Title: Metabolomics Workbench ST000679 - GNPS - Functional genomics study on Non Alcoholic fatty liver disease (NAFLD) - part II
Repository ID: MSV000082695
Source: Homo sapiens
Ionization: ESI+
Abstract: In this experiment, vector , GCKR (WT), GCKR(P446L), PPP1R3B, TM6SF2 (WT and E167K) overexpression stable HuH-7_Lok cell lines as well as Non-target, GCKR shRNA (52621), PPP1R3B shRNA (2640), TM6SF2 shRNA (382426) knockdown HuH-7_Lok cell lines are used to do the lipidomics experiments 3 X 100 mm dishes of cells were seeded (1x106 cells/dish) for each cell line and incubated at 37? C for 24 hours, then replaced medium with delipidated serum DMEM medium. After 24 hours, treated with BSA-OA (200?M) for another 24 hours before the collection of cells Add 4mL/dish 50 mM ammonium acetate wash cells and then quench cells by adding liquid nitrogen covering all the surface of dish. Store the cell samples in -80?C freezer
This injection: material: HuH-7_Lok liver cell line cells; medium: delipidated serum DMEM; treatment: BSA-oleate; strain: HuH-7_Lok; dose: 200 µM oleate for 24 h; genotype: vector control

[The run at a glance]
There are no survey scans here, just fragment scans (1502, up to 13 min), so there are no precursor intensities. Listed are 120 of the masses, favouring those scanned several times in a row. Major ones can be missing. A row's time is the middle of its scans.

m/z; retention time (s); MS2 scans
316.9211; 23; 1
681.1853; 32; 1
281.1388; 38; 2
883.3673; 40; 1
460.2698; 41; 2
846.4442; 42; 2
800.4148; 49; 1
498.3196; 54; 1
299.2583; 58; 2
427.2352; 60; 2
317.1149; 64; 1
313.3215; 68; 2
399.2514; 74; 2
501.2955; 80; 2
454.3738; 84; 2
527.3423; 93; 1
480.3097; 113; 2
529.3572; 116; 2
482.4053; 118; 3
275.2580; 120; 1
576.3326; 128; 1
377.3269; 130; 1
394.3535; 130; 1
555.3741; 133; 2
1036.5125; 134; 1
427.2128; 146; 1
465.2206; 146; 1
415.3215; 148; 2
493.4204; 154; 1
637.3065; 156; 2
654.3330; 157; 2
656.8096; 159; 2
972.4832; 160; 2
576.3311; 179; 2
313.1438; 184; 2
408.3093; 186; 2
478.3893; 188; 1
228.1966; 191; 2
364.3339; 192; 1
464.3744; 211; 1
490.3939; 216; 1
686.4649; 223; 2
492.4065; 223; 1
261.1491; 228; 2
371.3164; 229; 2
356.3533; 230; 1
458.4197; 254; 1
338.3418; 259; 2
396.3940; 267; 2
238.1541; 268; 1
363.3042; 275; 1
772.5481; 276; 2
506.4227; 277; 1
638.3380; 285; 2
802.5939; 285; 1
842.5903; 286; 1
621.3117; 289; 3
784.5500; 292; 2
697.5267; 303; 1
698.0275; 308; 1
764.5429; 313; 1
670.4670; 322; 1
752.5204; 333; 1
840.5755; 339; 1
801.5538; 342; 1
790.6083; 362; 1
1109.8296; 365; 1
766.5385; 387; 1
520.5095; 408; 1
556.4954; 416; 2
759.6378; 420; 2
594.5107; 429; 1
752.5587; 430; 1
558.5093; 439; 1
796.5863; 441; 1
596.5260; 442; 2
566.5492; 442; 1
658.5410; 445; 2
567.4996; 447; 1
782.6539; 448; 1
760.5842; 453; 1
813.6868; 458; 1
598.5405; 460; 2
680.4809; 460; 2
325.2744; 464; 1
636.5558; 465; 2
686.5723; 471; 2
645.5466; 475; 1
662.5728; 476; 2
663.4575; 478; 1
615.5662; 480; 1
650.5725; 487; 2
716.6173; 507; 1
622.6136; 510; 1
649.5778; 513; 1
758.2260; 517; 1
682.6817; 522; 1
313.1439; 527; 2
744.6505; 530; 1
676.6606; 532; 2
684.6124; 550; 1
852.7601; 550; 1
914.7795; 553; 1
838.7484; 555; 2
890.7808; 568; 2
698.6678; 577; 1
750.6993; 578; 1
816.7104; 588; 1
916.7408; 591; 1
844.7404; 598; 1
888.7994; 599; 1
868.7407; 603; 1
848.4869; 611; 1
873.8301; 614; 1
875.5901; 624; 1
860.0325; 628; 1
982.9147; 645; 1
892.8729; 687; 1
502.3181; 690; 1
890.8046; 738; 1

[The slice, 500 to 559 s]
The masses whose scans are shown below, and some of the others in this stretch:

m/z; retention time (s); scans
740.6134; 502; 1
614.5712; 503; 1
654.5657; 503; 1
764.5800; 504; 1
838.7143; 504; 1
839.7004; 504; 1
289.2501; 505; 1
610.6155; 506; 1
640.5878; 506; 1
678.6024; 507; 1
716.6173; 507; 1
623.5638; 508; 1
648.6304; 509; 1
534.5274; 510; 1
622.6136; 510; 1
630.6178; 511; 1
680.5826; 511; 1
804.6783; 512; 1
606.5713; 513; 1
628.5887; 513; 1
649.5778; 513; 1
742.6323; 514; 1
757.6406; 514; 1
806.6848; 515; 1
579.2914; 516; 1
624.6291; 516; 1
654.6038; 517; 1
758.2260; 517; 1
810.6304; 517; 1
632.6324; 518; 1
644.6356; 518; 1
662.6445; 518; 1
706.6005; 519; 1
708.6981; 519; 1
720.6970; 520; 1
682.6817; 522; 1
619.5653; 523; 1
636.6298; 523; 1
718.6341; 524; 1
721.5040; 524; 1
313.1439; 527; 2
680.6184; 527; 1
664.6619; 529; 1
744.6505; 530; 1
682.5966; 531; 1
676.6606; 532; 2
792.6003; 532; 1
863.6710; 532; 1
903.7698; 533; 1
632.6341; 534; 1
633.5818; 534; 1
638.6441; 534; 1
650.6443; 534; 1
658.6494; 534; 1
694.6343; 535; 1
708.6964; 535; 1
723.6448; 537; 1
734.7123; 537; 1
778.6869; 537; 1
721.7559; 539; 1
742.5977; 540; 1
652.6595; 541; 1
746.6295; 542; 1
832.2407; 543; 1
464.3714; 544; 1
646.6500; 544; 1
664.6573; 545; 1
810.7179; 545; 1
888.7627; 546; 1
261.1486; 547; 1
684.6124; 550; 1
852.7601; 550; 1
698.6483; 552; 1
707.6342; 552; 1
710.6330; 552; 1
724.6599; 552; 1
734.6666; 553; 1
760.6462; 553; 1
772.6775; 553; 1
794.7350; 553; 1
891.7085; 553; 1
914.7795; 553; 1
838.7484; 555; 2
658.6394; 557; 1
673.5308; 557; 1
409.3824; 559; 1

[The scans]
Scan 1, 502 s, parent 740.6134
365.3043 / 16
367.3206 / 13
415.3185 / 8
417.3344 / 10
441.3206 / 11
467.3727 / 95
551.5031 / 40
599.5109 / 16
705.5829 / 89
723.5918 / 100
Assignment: Ion formula probably C47H82NO5+.
Peak formulas, by exact mass: 723.5918 = C47H79O5+ | 705.5829 = C47H77O4+ | 551.5031 = C35H67O4+ | 467.3727 = C28H51O5+ | 441.3206 = C28H43NO3+• | 417.3344 = C27H45O3+ | 415.3185 = C27H43O3+ | 367.3206 = C23H43O3+ | 365.3043 = C23H41O3+

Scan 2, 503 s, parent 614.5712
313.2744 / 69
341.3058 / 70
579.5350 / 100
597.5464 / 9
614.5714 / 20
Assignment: The fragments point to diacylglycerol: DG 16:0_18:0, C37H72O5, [M+NH4]+.
Peak formulas, by exact mass: 614.5714 = C37H76NO5+ (precursor) | 597.5464 = C37H73O5+ | 579.5350 = C37H71O4+ | 341.3058 = C21H41O3+ | 313.2744 = C19H37O3+

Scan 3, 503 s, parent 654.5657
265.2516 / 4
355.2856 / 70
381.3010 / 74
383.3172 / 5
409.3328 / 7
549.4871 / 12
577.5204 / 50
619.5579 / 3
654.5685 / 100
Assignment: C39H76NO6+; most likely C39H72O6 as [M+NH4]+. No structure assigned. (p = 0.99). Likely class: Glycerolipids.
Peak formulas, by exact mass: 654.5685 = C39H76NO6+ (precursor) | 577.5204 = C37H69O4+ | 549.4871 = C35H65O4+ | 409.3328 = C25H45O4+ | 383.3172 = C23H43O4+ | 381.3010 = C23H41O4+ | 355.2856 = C21H39O4+ | 265.2516 = C18H33O+

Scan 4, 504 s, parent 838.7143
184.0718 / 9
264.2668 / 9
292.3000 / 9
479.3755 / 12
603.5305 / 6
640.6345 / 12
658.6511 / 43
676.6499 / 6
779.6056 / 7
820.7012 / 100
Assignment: C50H96NO8+; most likely C50H95NO8 as [M+H]+. No structure assigned. (p = 0.96). Likely class: Sphingolipids.
Peak formulas, by exact mass: 820.7012 = C50H94NO7+ | 658.6511 = C44H84NO2+ | 603.5305 = C39H71O4+ | 479.3755 = C29H51O5+ | 292.3000 = C20H38N+ | 264.2668 = C18H34N+

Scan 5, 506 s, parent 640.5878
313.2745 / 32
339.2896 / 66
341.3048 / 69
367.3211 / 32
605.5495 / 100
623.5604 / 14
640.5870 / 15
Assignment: Lipid: DG 36:1 (C39H74O5, [M+NH4]+).
Peak formulas, by exact mass: 640.5870 = C39H78NO5+ (precursor) | 623.5604 = C39H75O5+ | 605.5495 = C39H73O4+ | 367.3211 = C23H43O3+ | 341.3048 = C21H41O3+ | 339.2896 = C21H39O3+ | 313.2745 = C19H37O3+

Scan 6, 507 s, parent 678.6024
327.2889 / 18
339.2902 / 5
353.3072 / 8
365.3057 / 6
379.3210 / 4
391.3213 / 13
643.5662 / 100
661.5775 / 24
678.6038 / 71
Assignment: C42H80NO5+; most likely C42H76O5 as [M+NH4]+. No structure assigned. (p = 0.99). Likely class: Glycerolipids.
Peak formulas, by exact mass: 678.6038 = C42H80NO5+ (precursor) | 661.5775 = C42H77O5+ | 643.5662 = C42H75O4+ | 391.3213 = C25H43O3+ | 379.3210 = C24H43O3+ | 365.3057 = C23H41O3+ | 339.2902 = C21H39O3+ | 327.2889 = C20H39O3+

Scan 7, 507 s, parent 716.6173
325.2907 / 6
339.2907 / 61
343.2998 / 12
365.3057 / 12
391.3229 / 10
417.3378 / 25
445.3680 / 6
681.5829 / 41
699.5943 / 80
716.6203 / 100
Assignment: Fragments are those of a diacylglycerol. Mass fits DG 42:5, C45H78O5, as [M+NH4]+.
Peak formulas, by exact mass: 716.6203 = C45H82NO5+ (precursor) | 699.5943 = C45H79O5+ | 681.5829 = C45H77O4+ | 445.3680 = C29H49O3+ | 417.3378 = C27H45O3+ | 365.3057 = C23H41O3+ | 343.2998 = C24H39O+ | 339.2907 = C21H39O3+ | 325.2907 = C24H37+

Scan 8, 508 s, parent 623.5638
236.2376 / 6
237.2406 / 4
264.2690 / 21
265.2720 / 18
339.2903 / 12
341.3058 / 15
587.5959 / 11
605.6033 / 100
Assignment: Elutes with scan 5, and the two masses fit one molecule, C39H74O5, as [M+NH4]+ there and [M+H]+ here. So this ion is probably C39H75O5+.

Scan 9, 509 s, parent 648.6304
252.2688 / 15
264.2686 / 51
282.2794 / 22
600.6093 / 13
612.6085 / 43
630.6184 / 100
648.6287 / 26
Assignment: Level 3: Cer 18:1;O2/24:1 | C42H81NO3 | [M+H]+.
Peak formulas, by exact mass: 648.6287 = C42H82NO3+ (precursor) | 630.6184 = C42H80NO2+ | 612.6085 = C42H78NO+ | 600.6093 = C41H78NO+ | 282.2794 = C18H36NO+ | 264.2686 = C18H34N+ | 252.2688 = C17H34N+

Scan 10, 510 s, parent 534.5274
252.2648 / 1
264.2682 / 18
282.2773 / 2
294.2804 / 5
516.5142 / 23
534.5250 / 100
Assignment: [M+H-H2O]+ of Cer 18:1;O2/17:0, C35H69NO3 (rule-based lipid annotation).
Peak formulas, by exact mass: 534.5250 = C35H68NO2+ (precursor) | 516.5142 = C35H66NO+ | 294.2804 = C19H36NO+ | 282.2773 = C18H36NO+ | 264.2682 = C18H34N+

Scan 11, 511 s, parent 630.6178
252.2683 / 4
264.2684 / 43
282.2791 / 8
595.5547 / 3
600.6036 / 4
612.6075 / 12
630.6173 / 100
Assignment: Comes out with scan 9, and the two masses fit one molecule, C42H81NO3, as [M+H]+ there and [M+H-H2O]+ here. So this ion is probably C42H80NO2+.
Peak formulas, by exact mass: 612.6075 = C42H78NO+ | 600.6036 = C41H78NO+ | 282.2791 = C18H36NO+ | 264.2684 = C18H34N+ | 252.2683 = C17H34N+

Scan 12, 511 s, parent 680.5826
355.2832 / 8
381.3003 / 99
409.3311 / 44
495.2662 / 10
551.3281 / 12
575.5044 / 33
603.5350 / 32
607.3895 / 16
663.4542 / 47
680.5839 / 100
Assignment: C41H78NO6+; most likely C41H74O6 as [M+NH4]+. No structure assigned. (p = 0.91). Likely class: Glycerolipids.
Peak formulas, by exact mass: 680.5839 = C41H78NO6+ (precursor) | 603.5350 = C39H71O4+ | 575.5044 = C37H67O4+ | 409.3311 = C25H45O4+ | 381.3003 = C23H41O4+ | 355.2832 = C21H39O4+

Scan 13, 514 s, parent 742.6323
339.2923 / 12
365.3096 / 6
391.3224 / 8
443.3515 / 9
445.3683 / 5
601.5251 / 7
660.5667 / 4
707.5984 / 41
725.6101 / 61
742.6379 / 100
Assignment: Ion formula probably C47H84NO5+.
Peak formulas, by exact mass: 742.6379 = C47H84NO5+ (precursor) | 725.6101 = C47H81O5+ | 707.5984 = C47H79O4+ | 445.3683 = C29H49O3+ | 443.3515 = C29H47O3+ | 365.3096 = C26H39N+• | 339.2923 = C24H37N+•

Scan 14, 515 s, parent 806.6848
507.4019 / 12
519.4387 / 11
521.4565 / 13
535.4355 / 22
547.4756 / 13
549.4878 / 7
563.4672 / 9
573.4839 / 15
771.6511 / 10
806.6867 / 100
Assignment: Ion formula probably C49H92NO7+.
Peak formulas, by exact mass: 806.6867 = C49H92NO7+ (precursor) | 771.6511 = C49H87O6+ | 573.4839 = C37H65O4+ | 563.4672 = C35H63O5+ | 549.4878 = C35H65O4+ | 535.4355 = C33H59O5+ | 521.4565 = C33H61O4+ | 519.4387 = C33H59O4+ | 507.4019 = C31H55O5+

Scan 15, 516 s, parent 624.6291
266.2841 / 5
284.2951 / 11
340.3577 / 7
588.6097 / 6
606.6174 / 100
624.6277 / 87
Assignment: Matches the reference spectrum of Cer 40:0;O2: C40H81NO3, ion [M+H]+. (ceramide).
Peak formulas, by exact mass: 624.6277 = C40H82NO3+ (precursor) | 606.6174 = C40H80NO2+ | 588.6097 = C40H78NO+ | 340.3577 = C22H46NO+ | 284.2951 = C18H38NO+ | 266.2841 = C18H36N+

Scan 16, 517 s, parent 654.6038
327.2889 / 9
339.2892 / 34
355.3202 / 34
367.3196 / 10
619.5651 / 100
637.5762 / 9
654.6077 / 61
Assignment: DG 18:1_19:0, C40H76O5, [M+NH4]+; diacylglycerol by its class-specific fragments.
Peak formulas, by exact mass: 654.6077 = C40H80NO5+ (precursor) | 637.5762 = C40H77O5+ | 619.5651 = C40H75O4+ | 367.3196 = C23H43O3+ | 355.3202 = C22H43O3+ | 339.2892 = C21H39O3+ | 327.2889 = C20H39O3+

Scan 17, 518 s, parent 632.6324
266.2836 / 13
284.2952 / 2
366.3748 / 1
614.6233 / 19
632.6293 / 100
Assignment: Composition C42H82NO2+; not identified further. (p = 1.00).
Peak formulas, by exact mass: 632.6293 = C42H82NO2+ (precursor) | 614.6233 = C42H80NO+ | 366.3748 = C24H48NO+ | 284.2952 = C18H38NO+ | 266.2836 = C18H36N+

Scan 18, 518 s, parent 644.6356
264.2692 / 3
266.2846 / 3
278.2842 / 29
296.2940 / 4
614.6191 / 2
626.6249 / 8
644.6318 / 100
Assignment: Composition C43H82NO2+; not identified further. (p = 1.00). Likely class: Sphingolipids.
Peak formulas, by exact mass: 644.6318 = C43H82NO2+ (precursor) | 626.6249 = C43H80NO+ | 614.6191 = C42H80NO+ | 296.2940 = C19H38NO+ | 278.2842 = C19H36N+ | 266.2846 = C18H36N+ | 264.2692 = C18H34N+

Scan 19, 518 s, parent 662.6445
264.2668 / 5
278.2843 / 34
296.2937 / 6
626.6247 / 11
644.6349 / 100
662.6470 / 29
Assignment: A weak lead: Cer 43:2;O2, C43H83NO3, [M+H]+. (p = 0.59).
Peak formulas, by exact mass: 662.6470 = C43H84NO3+ (precursor) | 644.6349 = C43H82NO2+ | 626.6247 = C43H80NO+ | 296.2937 = C19H38NO+ | 278.2843 = C19H36N+ | 264.2668 = C18H34N+

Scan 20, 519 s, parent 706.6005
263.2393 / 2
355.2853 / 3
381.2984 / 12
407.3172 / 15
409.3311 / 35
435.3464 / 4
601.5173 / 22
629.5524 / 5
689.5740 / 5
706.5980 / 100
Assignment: Ion formula probably C43H80NO6+.
Peak formulas, by exact mass: 706.5980 = C43H80NO6+ (precursor) | 689.5740 = C43H77O6+ | 629.5524 = C41H73O4+ | 601.5173 = C39H69O4+ | 435.3464 = C27H47O4+ | 409.3311 = C25H45O4+ | 407.3172 = C25H43O4+ | 381.2984 = C23H41O4+ | 355.2853 = C21H39O4+

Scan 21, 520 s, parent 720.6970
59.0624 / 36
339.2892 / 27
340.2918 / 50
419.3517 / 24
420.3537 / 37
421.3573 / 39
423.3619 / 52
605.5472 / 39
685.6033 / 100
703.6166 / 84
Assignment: No formula scored well. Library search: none.

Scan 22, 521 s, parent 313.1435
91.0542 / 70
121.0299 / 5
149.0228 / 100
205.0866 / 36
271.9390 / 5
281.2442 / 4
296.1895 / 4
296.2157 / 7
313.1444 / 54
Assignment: [M+H]+ of C19H20O4; probably Benzyl butyl phthalate, CCCCOC(=O)c1ccccc1C(=O)OCc1ccccc1 or a near isomer. (p = 0.80). Likely class: Benzene and substituted derivatives.
Candidates for C19H20O4 [M+H]+, with the chance of each: Benzyl butyl phthalate, CCCCOC(=O)c1ccccc1C(=O)OCc1ccccc1 44% | something else 56%
Peak formulas, by exact mass: 313.1444 = C19H21O4+ (precursor) | 205.0866 = C12H13O3+ | 149.0228 = C8H5O3+ | 91.0542 = C7H7+

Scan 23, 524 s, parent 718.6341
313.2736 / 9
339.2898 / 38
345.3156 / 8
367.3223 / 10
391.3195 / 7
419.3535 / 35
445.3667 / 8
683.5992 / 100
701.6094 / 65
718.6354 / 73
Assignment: Level 3: DG 18:1_24:3 | C45H80O5 | [M+NH4]+.
Peak formulas, by exact mass: 718.6354 = C45H84NO5+ (precursor) | 701.6094 = C45H81O5+ | 683.5992 = C45H79O4+ | 445.3667 = C29H49O3+ | 419.3535 = C27H47O3+ | 391.3195 = C25H43O3+ | 367.3223 = C23H43O3+ | 345.3156 = C24H41O+ | 339.2898 = C21H39O3+ | 313.2736 = C19H37O3+

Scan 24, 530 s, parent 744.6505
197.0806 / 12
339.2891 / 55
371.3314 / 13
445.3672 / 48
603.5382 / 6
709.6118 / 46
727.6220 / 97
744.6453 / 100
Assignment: [M+NH4]+ of DG 18:1_26:4, C47H82O5 (rule-based lipid annotation). Double-bond positions are not determined.
Peak formulas, by exact mass: 744.6453 = C47H86NO5+ (precursor) | 727.6220 = C47H83O5+ | 709.6118 = C47H81O4+ | 603.5382 = C39H71O4+ | 445.3672 = C29H49O3+ | 371.3314 = C26H43O+ | 339.2891 = C21H39O3+ | 197.0806 = C10H13O4+

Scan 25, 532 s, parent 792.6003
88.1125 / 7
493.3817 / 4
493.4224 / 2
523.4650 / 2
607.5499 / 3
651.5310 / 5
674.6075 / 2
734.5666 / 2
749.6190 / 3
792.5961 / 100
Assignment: By mass alone: 88.1125 C5H14N+. No formula scored well. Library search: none.

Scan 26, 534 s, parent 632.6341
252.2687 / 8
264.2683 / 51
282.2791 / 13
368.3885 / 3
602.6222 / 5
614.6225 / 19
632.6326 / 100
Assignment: Composition C42H82NO2+; not identified further. (p = 1.00). Likely class: Sphingolipids.
Peak formulas, by exact mass: 632.6326 = C42H82NO2+ (precursor) | 614.6225 = C42H80NO+ | 602.6222 = C41H80NO+ | 368.3885 = C24H50NO+ | 282.2791 = C18H36NO+ | 264.2683 = C18H34N+ | 252.2687 = C17H34N+

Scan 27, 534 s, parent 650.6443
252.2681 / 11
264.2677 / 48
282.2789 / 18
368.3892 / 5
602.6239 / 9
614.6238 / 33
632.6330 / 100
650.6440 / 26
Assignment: The fragments point to ceramide: Cer 18:1;O2/24:0, C42H83NO3, [M+H]+. Double-bond positions are not determined.
Peak formulas, by exact mass: 650.6440 = C42H84NO3+ (precursor) | 632.6330 = C42H82NO2+ | 614.6238 = C42H80NO+ | 602.6239 = C41H80NO+ | 368.3892 = C24H50NO+ | 282.2789 = C18H36NO+ | 264.2677 = C18H34N+ | 252.2681 = C17H34N+

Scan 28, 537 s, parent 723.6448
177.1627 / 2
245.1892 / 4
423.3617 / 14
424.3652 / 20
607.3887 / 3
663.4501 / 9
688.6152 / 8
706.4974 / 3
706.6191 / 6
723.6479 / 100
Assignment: Losses from the precursor: NH3 to 706.6191. No formula scored well. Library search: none.

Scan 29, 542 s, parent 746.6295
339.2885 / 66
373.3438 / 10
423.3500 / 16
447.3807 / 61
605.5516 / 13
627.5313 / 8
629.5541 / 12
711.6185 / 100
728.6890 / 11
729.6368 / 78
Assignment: Ion formula probably C46H84NO6+. (p = 0.60).
Peak formulas, by exact mass: 711.6185 = C46H81NO4+• | 627.5313 = C41H71O4+ | 605.5516 = C39H73O4+ | 447.3807 = C29H51O3+ | 373.3438 = C26H45O+ | 339.2885 = C21H39O3+

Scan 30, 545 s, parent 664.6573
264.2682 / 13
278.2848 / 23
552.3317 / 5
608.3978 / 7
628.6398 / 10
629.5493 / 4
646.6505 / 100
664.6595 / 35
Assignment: C43H86NO3+; most likely C43H85NO3 as [M+H]+. No structure assigned. (p = 0.98). Likely class: Sphingolipids.
Peak formulas, by exact mass: 664.6595 = C43H86NO3+ (precursor) | 646.6505 = C43H84NO2+ | 628.6398 = C43H82NO+ | 278.2848 = C19H36N+ | 264.2682 = C18H34N+

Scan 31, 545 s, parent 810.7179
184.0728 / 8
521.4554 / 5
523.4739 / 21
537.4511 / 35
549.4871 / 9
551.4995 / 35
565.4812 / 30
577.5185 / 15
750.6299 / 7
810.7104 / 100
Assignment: No formula scored well. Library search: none. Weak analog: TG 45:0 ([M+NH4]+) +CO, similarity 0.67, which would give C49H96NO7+.

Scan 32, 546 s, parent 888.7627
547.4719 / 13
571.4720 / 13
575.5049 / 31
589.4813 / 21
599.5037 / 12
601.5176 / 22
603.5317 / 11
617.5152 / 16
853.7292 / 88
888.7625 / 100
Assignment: C55H102NO7+; most likely C55H98O7 as [M+NH4]+. No structure assigned. (p = 0.95). Likely class: Glycerolipids.
Peak formulas, by exact mass: 888.7625 = C55H102NO7+ (precursor) | 853.7292 = C55H97O6+ | 617.5152 = C39H69O5+ | 603.5317 = C39H71O4+ | 601.5176 = C39H69O4+ | 599.5037 = C39H67O4+ | 589.4813 = C37H65O5+ | 575.5049 = C37H67O4+ | 571.4720 = C37H63O4+ | 547.4719 = C35H63O4+

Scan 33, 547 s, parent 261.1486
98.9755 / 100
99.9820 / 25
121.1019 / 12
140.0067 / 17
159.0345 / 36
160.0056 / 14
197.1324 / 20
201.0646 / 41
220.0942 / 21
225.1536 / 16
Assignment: Losses from the precursor: CH2O2 + H2O to 197.1324. By mass alone: 121.1019 C9H13+. No formula scored well. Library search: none.

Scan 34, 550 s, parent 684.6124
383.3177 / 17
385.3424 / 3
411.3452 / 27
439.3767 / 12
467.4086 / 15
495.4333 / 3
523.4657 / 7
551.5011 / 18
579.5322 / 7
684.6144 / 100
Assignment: Level 3: TG 38:0 | C41H78O6 | [M+NH4]+. Only the total of carbons and double bonds is known.
Peak formulas, by exact mass: 684.6144 = C41H82NO6+ (precursor) | 579.5322 = C37H71O4+ | 551.5011 = C35H67O4+ | 467.4086 = C29H55O4+ | 439.3767 = C27H51O4+ | 411.3452 = C25H47O4+ | 383.3177 = C23H43O4+

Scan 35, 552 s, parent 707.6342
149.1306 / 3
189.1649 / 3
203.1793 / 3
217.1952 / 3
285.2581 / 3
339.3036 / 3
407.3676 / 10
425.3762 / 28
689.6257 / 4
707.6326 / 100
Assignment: Ion formula probably C48H83O3+. (p = 0.53).
Peak formulas, by exact mass: 707.6326 = C48H83O3+ (precursor) | 689.6257 = C48H81O2+ | 425.3762 = C30H49O+ | 407.3676 = C30H47+ | 339.3036 = C25H39+ | 285.2581 = C21H33+ | 217.1952 = C16H25+ | 203.1793 = C15H23+

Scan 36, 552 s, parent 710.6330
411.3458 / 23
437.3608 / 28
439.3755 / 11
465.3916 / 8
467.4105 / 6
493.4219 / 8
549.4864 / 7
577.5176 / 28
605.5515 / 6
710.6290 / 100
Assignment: Lipid: TG 40:1 (C43H80O6, [M+NH4]+).
Peak formulas, by exact mass: 710.6290 = C43H84NO6+ (precursor) | 605.5515 = C39H73O4+ | 577.5176 = C37H69O4+ | 549.4864 = C35H65O4+ | 493.4219 = C31H57O4+ | 467.4105 = C29H55O4+ | 465.3916 = C29H53O4+ | 439.3755 = C27H51O4+ | 437.3608 = C27H49O4+ | 411.3458 = C25H47O4+

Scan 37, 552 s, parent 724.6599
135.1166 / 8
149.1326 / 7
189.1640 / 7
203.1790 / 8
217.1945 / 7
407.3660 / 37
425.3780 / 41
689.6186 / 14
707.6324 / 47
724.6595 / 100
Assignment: C48H86NO3+; most likely C48H82O3 as [M+NH4]+. No structure assigned. (p = 0.82).
Peak formulas, by exact mass: 724.6595 = C48H86NO3+ (precursor) | 707.6324 = C48H83O3+ | 689.6186 = C48H81O2+ | 425.3780 = C30H49O+ | 407.3660 = C30H47+ | 217.1945 = C16H25+ | 203.1790 = C15H23+ | 189.1640 = C14H21+ | 149.1326 = C11H17+ | 135.1166 = C10H15+

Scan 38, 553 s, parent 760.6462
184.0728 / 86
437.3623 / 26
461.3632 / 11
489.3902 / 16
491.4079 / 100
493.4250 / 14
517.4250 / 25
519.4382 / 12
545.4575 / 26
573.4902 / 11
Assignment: Level 3: TG 44:4 | C47H82O6 | [M+NH4]+.
Peak formulas, by exact mass: 573.4902 = C37H65O4+ | 545.4575 = C35H61O4+ | 519.4382 = C33H59O4+ | 517.4250 = C33H57O4+ | 493.4250 = C31H57O4+ | 491.4079 = C31H55O4+ | 489.3902 = C31H53O4+ | 461.3632 = C29H49O4+ | 437.3623 = C27H49O4+

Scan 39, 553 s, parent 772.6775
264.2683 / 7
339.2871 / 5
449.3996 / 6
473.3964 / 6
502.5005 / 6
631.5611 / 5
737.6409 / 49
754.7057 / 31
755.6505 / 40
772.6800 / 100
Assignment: C49H90NO5+; most likely C49H86O5 as [M+NH4]+. No structure assigned. (p = 0.95). Likely class: Glycerolipids.
Peak formulas, by exact mass: 772.6800 = C49H90NO5+ (precursor) | 755.6505 = C49H87O5+ | 737.6409 = C49H85O4+ | 502.5005 = C34H64NO+ | 473.3964 = C31H53O3+ | 449.3996 = C29H53O3+ | 339.2871 = C21H39O3+ | 264.2683 = C18H34N+

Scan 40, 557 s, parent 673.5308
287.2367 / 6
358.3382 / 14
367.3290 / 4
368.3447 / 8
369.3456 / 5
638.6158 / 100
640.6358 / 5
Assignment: Likely inorganic or metal-containing ion. (p = 0.80)

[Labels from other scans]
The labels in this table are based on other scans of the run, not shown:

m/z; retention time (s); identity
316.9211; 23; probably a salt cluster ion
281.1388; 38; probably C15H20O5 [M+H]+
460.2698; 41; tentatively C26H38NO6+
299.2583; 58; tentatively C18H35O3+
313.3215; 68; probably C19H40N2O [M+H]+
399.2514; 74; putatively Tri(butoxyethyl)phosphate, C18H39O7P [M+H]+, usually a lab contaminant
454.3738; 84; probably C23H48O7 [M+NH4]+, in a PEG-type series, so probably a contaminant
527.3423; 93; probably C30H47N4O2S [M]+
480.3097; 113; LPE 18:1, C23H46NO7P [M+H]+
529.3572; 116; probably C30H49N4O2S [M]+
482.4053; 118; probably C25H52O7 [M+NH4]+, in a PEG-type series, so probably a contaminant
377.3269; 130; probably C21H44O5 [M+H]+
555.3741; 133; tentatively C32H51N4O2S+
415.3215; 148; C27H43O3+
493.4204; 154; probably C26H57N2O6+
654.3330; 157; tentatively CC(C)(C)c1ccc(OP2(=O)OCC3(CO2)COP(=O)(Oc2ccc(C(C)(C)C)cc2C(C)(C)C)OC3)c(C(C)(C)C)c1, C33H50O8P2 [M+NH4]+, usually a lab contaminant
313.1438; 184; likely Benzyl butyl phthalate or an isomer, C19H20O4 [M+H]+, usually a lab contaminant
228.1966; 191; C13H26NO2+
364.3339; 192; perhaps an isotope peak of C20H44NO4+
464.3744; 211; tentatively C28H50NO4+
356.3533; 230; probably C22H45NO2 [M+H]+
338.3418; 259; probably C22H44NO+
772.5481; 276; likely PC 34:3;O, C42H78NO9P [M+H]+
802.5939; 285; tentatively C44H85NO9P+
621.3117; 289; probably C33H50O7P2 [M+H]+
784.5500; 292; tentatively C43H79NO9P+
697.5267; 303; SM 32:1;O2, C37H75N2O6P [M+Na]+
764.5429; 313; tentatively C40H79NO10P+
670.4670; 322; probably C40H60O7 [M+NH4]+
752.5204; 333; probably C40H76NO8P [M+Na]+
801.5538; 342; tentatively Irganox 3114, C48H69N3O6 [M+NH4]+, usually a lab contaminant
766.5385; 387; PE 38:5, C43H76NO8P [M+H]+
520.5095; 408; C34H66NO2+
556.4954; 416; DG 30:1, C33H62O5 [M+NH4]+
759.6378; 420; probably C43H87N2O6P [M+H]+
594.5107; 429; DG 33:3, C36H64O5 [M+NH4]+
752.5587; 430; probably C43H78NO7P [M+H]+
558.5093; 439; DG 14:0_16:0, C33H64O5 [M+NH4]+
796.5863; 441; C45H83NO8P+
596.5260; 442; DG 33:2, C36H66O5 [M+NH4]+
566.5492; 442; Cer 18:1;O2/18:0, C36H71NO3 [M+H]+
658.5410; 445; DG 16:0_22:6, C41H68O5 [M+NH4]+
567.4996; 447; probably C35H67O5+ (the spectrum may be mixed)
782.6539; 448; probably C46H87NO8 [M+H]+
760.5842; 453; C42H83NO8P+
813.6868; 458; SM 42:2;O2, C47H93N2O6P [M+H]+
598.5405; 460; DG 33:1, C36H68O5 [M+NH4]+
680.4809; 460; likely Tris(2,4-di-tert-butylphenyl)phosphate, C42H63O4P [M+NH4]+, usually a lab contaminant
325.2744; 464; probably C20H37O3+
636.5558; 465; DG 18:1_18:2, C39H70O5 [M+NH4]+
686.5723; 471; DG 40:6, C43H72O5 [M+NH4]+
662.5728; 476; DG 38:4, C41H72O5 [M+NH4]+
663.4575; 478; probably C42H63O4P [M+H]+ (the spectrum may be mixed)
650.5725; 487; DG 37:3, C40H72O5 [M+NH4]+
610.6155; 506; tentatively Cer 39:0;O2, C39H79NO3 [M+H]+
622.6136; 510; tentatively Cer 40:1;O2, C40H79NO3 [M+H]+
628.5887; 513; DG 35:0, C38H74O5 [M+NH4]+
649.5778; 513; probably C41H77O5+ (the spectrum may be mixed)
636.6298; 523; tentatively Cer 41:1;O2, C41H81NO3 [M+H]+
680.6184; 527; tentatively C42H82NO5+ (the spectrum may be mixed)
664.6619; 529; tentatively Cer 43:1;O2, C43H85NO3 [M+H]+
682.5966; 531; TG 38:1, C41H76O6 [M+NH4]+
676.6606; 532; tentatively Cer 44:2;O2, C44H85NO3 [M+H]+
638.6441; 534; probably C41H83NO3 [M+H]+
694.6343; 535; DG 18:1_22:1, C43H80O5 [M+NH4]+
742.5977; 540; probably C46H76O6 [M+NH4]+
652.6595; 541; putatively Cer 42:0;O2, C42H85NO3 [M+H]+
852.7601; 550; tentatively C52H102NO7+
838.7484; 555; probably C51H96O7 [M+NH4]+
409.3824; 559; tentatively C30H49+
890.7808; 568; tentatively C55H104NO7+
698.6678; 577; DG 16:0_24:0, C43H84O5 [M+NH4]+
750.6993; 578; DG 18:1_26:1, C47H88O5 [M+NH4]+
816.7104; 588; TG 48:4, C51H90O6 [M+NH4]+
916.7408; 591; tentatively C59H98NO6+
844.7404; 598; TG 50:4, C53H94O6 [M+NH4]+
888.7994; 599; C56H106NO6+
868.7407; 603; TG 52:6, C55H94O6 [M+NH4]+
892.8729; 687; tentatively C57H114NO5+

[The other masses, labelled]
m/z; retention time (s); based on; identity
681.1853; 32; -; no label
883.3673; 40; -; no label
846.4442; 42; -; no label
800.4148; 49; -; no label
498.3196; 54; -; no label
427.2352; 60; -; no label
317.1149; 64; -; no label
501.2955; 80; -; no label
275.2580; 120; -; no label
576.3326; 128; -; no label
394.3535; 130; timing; probably [M+NH4]+ of the molecule that gives 377.3269 (C21H44O5)
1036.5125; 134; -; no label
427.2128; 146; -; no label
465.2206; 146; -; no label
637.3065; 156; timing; probably [M+H]+ of the molecule that gives 654.3330 (C33H50O8P2), usually a lab contaminant
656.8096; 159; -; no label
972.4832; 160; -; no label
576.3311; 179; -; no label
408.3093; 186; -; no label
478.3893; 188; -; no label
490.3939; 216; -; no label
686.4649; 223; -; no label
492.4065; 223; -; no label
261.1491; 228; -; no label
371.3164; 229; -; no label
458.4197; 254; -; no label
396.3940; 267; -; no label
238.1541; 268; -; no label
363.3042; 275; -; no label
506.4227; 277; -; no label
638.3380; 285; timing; probably [M+NH4]+ of the molecule that gives 621.3117 (C33H50O7P2)
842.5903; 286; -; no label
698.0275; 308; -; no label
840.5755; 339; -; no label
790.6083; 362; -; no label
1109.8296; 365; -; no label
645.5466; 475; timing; probably [M+H]+ of the molecule that gives 662.5728 (DG 38:4)
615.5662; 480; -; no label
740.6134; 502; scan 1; tentatively C47H82NO5+
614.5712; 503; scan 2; DG 16:0_18:0, C37H72O5 [M+NH4]+
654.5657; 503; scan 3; probably C39H72O6 [M+NH4]+
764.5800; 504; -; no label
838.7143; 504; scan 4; probably C50H95NO8 [M+H]+
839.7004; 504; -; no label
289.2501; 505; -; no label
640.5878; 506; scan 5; DG 36:1, C39H74O5 [M+NH4]+
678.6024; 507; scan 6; probably C42H76O5 [M+NH4]+
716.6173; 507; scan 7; DG 42:5, C45H78O5 [M+NH4]+
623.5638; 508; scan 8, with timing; probably [M+H]+ of the molecule that gives 640.5878 (DG 36:1)
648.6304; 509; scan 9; Cer 18:1;O2/24:1, C42H81NO3 [M+H]+
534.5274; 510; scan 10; Cer 18:1;O2/17:0, C35H69NO3 [M+H-H2O]+
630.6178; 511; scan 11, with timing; probably [M+H-H2O]+ of the molecule that gives 648.6304 (Cer 18:1;O2/24:1)
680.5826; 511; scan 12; probably C41H74O6 [M+NH4]+
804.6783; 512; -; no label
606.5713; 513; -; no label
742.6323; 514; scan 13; tentatively C47H84NO5+
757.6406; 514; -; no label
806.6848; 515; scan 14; tentatively C49H92NO7+
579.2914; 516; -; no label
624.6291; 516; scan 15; putatively Cer 40:0;O2, C40H81NO3 [M+H]+
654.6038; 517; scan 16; DG 18:1_19:0, C40H76O5 [M+NH4]+
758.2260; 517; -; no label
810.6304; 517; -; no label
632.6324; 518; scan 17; C42H82NO2+
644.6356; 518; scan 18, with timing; probably [M+H-H2O]+ of the molecule that gives 662.6445 (tentatively Cer 43:2;O2)
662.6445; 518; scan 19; tentatively Cer 43:2;O2, C43H83NO3 [M+H]+
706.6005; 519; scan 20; tentatively C43H80NO6+
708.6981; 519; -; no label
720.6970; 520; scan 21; no label
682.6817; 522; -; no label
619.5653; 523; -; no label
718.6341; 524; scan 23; DG 18:1_24:3, C45H80O5 [M+NH4]+
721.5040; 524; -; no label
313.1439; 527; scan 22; likely Benzyl butyl phthalate or an isomer, C19H20O4 [M+H]+, usually a lab contaminant
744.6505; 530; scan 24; DG 18:1_26:4, C47H82O5 [M+NH4]+
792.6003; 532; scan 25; no label
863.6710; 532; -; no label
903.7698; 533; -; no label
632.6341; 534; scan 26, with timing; probably [M+H-H2O]+ of the molecule that gives 650.6443 (Cer 18:1;O2/24:0)
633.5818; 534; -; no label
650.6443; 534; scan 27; Cer 18:1;O2/24:0, C42H83NO3 [M+H]+
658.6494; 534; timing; probably [M+H-H2O]+ of the molecule that gives 676.6606 (tentatively Cer 44:2;O2)
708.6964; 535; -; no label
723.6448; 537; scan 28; no label
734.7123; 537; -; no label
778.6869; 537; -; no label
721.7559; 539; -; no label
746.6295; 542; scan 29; tentatively C46H84NO6+
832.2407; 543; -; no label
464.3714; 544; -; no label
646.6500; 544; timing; probably [M+H-H2O]+ of the molecule that gives 664.6573 (C43H85NO3)
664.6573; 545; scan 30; probably C43H85NO3 [M+H]+
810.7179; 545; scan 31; no label
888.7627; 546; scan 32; probably C55H98O7 [M+NH4]+
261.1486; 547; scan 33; no label
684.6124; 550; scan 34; TG 38:0, C41H78O6 [M+NH4]+
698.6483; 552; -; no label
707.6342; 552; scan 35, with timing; probably [M+H]+ of the molecule that gives 724.6599 (C48H82O3)
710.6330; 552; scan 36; TG 40:1, C43H80O6 [M+NH4]+
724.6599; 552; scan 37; probably C48H82O3 [M+NH4]+
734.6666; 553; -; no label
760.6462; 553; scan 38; TG 44:4, C47H82O6 [M+NH4]+
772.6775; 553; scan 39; probably C49H86O5 [M+NH4]+
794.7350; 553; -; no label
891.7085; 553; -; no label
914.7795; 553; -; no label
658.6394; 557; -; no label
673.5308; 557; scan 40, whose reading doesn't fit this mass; no label
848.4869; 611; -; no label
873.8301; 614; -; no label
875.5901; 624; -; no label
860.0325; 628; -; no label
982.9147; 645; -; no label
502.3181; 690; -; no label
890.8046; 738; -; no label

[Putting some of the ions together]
- At 130 s, 2 masses probably come from one molecule, C21H44O5: 377.3269 [M+H]+ and 394.3535 [M+NH4]+.
- At 157 s, 2 masses probably come from one molecule, tentatively CC(C)(C)c1ccc(OP2(=O)OCC3(CO2)COP(=O)(Oc2ccc(C(C)(C)C)cc2C(C)(C)C)OC3)c(C(C)(C)C)c1 (C33H50O8P2), usually a lab contaminant: 654.3330 [M+NH4]+ and 637.3065 [M+H]+.
- At 289 s, 2 masses probably come from one molecule, C33H50O7P2: 621.3117 [M+H]+ and 638.3380 [M+NH4]+.
- At 476 s, 2 masses probably come from one molecule, DG 38:4 (C41H72O5): 662.5728 [M+NH4]+ and 645.5466 [M+H]+.
- At 506 s, 2 masses probably come from one molecule, DG 36:1 (C39H74O5): 640.5878 [M+NH4]+ and 623.5638 [M+H]+.
- At 509 s, 2 masses probably come from one molecule, Cer 18:1;O2/24:1 (C42H81NO3): 648.6304 [M+H]+ and 630.6178 [M+H-H2O]+.
- At 518 s, 2 masses probably come from one molecule, tentatively Cer 43:2;O2 (C43H83NO3): 662.6445 [M+H]+ and 644.6356 [M+H-H2O]+.
- At 532 s, 2 masses probably come from one molecule, tentatively Cer 44:2;O2 (C44H85NO3): 676.6606 [M+H]+ and 658.6494 [M+H-H2O]+.
- At 534 s, 2 masses probably come from one molecule, Cer 18:1;O2/24:0 (C42H83NO3): 650.6443 [M+H]+ and 632.6341 [M+H-H2O]+.
- At 545 s, 2 masses probably come from one molecule, C43H85NO3: 664.6573 [M+H]+ and 646.6500 [M+H-H2O]+.
- At 552 s, 2 masses probably come from one molecule, C48H82O3: 724.6599 [M+NH4]+ and 707.6342 [M+H]+.